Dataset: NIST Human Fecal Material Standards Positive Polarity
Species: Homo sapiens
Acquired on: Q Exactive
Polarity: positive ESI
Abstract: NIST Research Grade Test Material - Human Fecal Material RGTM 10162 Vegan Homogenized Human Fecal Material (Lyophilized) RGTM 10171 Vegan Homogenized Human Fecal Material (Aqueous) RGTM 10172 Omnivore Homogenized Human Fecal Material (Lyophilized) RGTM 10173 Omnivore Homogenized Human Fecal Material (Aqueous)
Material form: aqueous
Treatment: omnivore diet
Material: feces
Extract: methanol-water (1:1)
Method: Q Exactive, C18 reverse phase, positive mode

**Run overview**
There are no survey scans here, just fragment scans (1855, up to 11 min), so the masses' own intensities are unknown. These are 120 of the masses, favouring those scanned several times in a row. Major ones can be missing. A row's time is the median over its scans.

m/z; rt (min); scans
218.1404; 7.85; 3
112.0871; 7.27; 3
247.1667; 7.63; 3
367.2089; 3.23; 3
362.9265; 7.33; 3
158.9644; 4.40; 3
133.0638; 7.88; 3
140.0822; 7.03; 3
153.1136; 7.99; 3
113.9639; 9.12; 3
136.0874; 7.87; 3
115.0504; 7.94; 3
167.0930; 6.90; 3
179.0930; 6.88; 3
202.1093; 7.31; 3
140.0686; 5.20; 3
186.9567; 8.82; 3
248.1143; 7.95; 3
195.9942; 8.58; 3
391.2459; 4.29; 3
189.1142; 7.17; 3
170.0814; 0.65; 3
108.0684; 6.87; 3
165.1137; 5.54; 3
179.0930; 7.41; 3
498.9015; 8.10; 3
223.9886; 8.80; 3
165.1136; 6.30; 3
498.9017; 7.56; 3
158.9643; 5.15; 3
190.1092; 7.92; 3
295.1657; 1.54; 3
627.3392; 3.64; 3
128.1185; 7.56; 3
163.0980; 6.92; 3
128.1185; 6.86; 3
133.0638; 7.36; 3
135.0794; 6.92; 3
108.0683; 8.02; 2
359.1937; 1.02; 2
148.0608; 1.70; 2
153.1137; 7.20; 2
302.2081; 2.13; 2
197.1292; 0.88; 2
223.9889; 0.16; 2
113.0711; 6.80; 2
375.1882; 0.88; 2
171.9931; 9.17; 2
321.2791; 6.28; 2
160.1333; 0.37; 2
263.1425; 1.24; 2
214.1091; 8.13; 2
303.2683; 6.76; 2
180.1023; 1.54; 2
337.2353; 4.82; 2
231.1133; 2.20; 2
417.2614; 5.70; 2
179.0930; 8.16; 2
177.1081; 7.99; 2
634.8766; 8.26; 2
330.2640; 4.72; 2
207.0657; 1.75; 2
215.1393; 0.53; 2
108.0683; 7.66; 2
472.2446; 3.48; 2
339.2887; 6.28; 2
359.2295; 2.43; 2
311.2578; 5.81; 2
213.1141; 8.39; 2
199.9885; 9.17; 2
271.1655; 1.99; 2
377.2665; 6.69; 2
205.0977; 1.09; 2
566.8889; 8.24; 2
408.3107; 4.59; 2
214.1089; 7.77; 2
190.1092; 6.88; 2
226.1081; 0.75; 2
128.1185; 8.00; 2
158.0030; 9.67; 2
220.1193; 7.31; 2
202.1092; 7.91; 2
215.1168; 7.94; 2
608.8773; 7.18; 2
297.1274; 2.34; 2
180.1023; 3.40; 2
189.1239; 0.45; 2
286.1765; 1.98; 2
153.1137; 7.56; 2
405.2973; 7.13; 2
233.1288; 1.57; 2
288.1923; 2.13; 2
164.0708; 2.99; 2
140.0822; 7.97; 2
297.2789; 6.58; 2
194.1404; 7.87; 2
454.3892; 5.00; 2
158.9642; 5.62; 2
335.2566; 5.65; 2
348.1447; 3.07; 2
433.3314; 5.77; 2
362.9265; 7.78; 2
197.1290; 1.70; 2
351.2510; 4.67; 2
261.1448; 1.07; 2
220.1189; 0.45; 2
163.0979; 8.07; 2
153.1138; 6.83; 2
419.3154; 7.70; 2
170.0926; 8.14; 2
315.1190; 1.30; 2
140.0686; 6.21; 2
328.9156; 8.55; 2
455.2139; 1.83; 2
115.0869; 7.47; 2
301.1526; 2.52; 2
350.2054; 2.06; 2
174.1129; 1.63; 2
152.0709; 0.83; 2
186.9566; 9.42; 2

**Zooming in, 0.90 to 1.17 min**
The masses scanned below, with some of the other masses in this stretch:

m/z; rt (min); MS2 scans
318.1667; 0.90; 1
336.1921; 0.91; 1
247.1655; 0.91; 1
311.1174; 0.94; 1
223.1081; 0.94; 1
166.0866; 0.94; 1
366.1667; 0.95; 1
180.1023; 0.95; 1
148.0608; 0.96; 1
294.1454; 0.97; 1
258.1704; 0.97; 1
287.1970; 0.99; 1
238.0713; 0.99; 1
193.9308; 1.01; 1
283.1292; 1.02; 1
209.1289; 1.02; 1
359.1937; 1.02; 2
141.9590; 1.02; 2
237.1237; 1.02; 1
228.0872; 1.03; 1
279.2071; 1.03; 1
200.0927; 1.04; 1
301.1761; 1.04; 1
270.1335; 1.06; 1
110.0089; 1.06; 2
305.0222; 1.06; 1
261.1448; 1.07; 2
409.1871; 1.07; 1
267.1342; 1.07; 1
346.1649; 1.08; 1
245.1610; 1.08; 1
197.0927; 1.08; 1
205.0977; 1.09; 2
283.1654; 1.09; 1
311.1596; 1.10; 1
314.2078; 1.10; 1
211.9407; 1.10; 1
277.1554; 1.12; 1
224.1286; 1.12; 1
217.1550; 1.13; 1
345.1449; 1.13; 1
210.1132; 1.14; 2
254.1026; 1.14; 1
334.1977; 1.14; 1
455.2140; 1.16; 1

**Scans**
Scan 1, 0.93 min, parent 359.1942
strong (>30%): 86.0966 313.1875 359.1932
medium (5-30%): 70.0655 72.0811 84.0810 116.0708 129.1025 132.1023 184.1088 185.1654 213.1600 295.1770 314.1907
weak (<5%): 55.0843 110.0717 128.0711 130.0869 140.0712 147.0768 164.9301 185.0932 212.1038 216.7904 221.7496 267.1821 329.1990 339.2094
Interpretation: Best ion formula, uncertain: C15H27N4O6+. This scan alone may not settle the call. Confidence 0.62.

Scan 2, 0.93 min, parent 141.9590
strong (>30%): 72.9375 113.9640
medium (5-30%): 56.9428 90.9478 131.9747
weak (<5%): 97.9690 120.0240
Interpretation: Reads as inorganic or metal-containing ion. Confidence 0.80.

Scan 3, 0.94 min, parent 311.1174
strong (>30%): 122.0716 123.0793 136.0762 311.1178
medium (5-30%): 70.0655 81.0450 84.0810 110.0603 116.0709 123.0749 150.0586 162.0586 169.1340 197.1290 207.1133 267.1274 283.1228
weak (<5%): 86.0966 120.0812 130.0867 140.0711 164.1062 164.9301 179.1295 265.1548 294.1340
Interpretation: Best ion formula, uncertain: C13H19N4O3S+. Confidence 0.52.

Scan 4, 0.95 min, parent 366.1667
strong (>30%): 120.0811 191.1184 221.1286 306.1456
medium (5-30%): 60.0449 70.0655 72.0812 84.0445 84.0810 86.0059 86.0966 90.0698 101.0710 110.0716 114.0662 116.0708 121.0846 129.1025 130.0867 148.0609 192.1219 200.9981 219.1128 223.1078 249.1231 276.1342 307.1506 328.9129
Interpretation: Mass differences fit C2H4O2 to 306.1456. Peaks explained: 191.1184 C11H15N2O+, 120.0811 C8H10N+. [M+H]+ of C17H23N3O6; a weak lead is Ala-Phe-Glu, CC(N)C(=O)NC(Cc1ccccc1)C(=O)NC(CCC(=O)O)C(=O)O or something close to it. Confidence 0.50.
Structure candidates for C17H23N3O6 [M+H]+, most likely first: Ala-Phe-Glu, CC(N)C(=O)NC(Cc1ccccc1)C(=O)NC(CCC(=O)O)C(=O)O (0.09); Phe-Ala-Glu, CC(NC(=O)C(N)Cc1ccccc1)C(=O)NC(CCC(=O)O)C(=O)O (0.08); not listed (0.83)

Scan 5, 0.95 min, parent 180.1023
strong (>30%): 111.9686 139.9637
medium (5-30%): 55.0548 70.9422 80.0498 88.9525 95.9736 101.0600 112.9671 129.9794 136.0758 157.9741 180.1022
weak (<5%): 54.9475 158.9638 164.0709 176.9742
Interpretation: Best ion formula, uncertain: C10H14NO2+. This scan alone may not settle the call. Some main peaks are unassigned, so the spectrum may be mixed.

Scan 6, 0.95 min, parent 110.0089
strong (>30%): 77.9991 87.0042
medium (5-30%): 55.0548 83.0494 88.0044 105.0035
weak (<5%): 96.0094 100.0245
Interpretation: Reads as magnesium adduct ion (MgC3H4NO2+). Confidence 0.94.

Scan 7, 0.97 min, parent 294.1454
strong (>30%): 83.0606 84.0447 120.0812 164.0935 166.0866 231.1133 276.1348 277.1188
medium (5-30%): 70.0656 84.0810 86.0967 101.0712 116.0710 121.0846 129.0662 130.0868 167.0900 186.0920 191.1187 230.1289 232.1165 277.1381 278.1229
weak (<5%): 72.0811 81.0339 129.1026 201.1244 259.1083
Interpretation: Mass differences fit NH3 to 277.1188, H2O to 276.1348, CH2O2 + H2O to 230.1289. Peaks explained: 276.1348 C14H18N3O3+, 120.0812 C8H10N+. [M+H]+ of C14H19N3O4; a weak lead is Gln-Phe, NC(=O)CCC(N)C(=O)NC(Cc1ccccc1)C(=O)O or something close to it. Confidence 0.67.

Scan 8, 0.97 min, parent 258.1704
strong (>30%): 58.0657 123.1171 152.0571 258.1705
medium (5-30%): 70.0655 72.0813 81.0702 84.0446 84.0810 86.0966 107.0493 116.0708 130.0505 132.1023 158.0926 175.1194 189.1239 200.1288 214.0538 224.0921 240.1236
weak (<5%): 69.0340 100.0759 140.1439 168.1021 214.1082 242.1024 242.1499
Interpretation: Fragments: 123.1171 C9H15+, 58.0657 C3H8N+. [M+H]+ of C13H23NO4; a weak lead is 4-oxo-4-(2,2,6,6-tetramethylpiperidin-4-yl)oxybutanoic acid, CC1(C)CC(OC(=O)CCC(=O)O)CC(C)(C)N1 or something close to it. Confidence 0.50.
Structure candidates for C13H23NO4 [M+H]+, most likely first: 4-oxo-4-(2,2,6,6-tetramethylpiperidin-4-yl)oxybutanoic acid, CC1(C)CC(OC(=O)CCC(=O)O)CC(C)(C)N1 (0.41); COC(=O)CC(=O)OC1CC(C)(C)NC(C)(C)C1 (0.03); not listed (0.56)

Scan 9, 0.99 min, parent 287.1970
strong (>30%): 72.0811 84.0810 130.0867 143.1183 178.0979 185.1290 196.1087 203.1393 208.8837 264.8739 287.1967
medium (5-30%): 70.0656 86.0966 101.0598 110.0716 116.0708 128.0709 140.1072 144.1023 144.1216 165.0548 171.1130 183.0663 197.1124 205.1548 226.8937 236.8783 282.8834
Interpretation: Best ion formula, uncertain: C14H27N2O4+. Confidence 0.50.

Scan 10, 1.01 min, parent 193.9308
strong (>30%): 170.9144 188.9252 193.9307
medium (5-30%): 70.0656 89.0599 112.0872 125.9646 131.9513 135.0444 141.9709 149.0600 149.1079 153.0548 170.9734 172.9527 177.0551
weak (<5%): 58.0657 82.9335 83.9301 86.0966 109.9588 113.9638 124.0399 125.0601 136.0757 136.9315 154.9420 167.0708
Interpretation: Reads as iron adduct ion (FeC3H5NO3Cl+). Confidence 0.82.

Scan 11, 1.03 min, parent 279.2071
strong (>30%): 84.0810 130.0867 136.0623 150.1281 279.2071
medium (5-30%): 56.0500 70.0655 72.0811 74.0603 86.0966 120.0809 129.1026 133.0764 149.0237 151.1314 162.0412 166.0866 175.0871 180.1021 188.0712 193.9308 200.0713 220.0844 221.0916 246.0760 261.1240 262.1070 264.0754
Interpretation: Peaks explained: 150.1281 C10H16N+, 130.0867 C6H12NO2+, 84.0810 C5H10N+. Best ion formula, uncertain: C16H27N2O2+. Confidence 0.53.

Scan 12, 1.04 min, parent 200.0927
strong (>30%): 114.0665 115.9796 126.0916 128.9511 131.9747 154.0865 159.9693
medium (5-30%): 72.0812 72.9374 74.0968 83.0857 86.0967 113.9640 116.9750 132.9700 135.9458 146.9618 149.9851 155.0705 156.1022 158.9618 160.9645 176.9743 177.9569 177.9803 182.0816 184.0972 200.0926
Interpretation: Mass differences fit H2O to 182.0816, CO2 to 156.1022, CH2O2 to 154.0865, C2H2O3 to 126.0916. Best ion formula, uncertain: C9H14NO4+. This scan alone may not settle the call. Some main peaks are unassigned, so the spectrum may be mixed.

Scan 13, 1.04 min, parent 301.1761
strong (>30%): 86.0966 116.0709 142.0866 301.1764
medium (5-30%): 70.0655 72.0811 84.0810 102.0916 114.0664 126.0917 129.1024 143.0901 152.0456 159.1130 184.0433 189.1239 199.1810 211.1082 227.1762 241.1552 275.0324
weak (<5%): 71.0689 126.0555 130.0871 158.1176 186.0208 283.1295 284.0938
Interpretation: Mass differences fit C2H4O2 to 241.1552. Likely formula C14H24N2O5 ([M+H]+, ion C14H25N2O5+). Confidence 0.73. Likely class: Carboxylic acids and derivatives.

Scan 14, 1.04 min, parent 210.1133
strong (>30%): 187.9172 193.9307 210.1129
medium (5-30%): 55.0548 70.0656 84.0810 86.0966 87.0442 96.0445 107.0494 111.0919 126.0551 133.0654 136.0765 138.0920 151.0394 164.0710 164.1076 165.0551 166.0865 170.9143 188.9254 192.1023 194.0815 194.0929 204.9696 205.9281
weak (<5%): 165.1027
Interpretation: Mass differences fit H2O to 192.1023. Best ion formula, uncertain: C11H16NO3+. This scan alone may not settle the call. Some main peaks are unassigned, so the spectrum may be mixed.

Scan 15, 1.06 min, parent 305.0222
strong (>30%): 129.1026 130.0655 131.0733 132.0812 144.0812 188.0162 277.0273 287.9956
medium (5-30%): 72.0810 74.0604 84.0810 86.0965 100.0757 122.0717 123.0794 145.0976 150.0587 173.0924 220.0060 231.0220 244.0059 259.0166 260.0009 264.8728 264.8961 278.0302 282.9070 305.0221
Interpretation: Reads as iron adduct ion (FeC12H13N2O4+). This scan alone may not settle the call. Confidence 0.69.

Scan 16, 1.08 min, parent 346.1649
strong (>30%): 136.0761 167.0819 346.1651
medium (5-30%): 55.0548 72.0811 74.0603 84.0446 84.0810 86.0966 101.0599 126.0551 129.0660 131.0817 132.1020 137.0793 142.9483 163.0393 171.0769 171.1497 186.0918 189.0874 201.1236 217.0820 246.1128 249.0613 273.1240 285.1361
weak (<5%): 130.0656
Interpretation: Fragments with one fitting formula: 171.1497 C9H19N2O+, 167.0819 C8H11N2O2+, 136.0761 C8H10NO+, 86.0966 C5H12N+, 72.0811 C4H10N+. Commonly read as 136.0761 (tyrosine immonium), though other structures fit.

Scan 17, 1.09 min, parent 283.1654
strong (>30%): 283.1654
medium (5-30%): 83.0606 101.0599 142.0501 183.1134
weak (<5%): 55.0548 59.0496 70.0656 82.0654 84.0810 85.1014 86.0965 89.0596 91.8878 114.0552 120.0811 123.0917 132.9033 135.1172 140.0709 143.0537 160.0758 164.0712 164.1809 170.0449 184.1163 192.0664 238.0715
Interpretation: Likely formula C14H22N2O4 ([M+H]+, ion C14H23N2O4+). This scan alone may not settle the call. Confidence 0.73.

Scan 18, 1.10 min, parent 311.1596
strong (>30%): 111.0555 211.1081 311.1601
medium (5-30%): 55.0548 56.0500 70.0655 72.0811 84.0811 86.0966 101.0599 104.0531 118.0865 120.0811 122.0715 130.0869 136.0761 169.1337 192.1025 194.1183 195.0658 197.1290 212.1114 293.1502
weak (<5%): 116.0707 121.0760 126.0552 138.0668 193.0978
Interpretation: Mass differences fit H2O to 293.1502. Best ion formula, uncertain: C15H23N2O5+. This scan alone may not settle the call. Confidence 0.52.

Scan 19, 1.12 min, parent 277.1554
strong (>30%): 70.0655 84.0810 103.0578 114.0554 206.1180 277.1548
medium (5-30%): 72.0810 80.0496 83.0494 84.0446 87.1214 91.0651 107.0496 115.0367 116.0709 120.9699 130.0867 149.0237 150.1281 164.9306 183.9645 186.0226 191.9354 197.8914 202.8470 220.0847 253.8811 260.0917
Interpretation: Best ion formula, uncertain: C15H21N2O3+. Another ion of the same compound would help confirm this. Confidence 0.55.

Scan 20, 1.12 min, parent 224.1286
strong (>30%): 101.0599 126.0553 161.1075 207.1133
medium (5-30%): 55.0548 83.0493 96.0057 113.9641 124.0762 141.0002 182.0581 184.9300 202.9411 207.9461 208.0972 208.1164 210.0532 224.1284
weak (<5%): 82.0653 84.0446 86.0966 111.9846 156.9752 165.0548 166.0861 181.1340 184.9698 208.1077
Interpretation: Best ion formula, uncertain: C12H18NO3+. This spectrum alone may not be enough to confirm it. Some main peaks are unassigned, so the spectrum may be mixed.

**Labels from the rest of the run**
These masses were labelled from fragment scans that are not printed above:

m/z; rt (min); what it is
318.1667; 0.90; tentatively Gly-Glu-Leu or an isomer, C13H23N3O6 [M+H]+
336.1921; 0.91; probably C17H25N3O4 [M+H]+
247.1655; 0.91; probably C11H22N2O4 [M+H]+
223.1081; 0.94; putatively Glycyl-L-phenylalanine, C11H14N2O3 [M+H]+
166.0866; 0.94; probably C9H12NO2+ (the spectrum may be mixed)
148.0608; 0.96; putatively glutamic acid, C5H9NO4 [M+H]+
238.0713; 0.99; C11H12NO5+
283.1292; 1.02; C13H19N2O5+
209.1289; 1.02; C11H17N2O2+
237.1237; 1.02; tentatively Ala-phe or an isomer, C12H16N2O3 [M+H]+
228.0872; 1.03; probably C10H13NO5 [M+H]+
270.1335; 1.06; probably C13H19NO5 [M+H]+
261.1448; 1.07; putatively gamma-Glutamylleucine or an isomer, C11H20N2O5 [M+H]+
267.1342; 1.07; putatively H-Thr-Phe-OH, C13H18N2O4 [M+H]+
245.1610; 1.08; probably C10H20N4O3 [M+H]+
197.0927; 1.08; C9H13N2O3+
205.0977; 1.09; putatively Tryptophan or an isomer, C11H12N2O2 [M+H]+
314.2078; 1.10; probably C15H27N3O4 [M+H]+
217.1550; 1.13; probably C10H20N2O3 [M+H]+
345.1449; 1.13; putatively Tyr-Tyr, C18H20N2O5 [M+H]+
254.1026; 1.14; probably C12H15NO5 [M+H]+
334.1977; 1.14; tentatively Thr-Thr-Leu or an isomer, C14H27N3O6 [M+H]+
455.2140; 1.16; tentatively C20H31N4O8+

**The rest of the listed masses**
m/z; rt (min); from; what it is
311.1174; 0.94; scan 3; tentatively C13H19N4O3S+
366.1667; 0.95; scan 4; tentatively Ala-Phe-Glu or an isomer, C17H23N3O6 [M+H]+
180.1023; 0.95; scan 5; tentatively C10H14NO2+ (the spectrum may be mixed)
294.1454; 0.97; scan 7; tentatively Gln-Phe or an isomer, C14H19N3O4 [M+H]+
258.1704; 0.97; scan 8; tentatively 4-oxo-4-(2,2,6,6-tetramethylpiperidin-4-yl)oxybutanoic acid or an isomer, C13H23NO4 [M+H]+, usually a lab contaminant
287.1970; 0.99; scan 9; tentatively C14H27N2O4+
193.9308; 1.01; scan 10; probably an iron adduct ion
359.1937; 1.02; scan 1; tentatively C15H27N4O6+
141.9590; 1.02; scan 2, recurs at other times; probably an inorganic or metal-containing ion (perhaps background, or a peak's tail)
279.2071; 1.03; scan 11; tentatively C16H27N2O2+
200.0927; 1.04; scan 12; tentatively C9H14NO4+ (the spectrum may be mixed)
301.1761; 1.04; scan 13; probably C14H24N2O5 [M+H]+
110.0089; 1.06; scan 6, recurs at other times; probably a magnesium adduct ion (perhaps background, or a peak's tail)
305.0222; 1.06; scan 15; probably an iron adduct ion
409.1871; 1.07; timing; probably [2M+H]+ of the molecule that gives 205.0977 (putatively Tryptophan or an isomer)
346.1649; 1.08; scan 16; unknown
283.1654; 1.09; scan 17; probably C14H22N2O4 [M+H]+
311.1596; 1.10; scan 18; tentatively C15H23N2O5+
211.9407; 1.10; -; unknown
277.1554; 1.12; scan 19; tentatively C15H21N2O3+
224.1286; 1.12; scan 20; tentatively C12H18NO3+ (the spectrum may be mixed)
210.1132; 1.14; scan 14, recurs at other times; tentatively C11H16NO3+ (the spectrum may be mixed) (perhaps background, or a peak's tail)

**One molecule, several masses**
- At 1.09 min, 2 masses probably come from one molecule, putatively Tryptophan or an isomer (C11H12N2O2): 205.0977 [M+H]+ and 409.1871 [2M+H]+.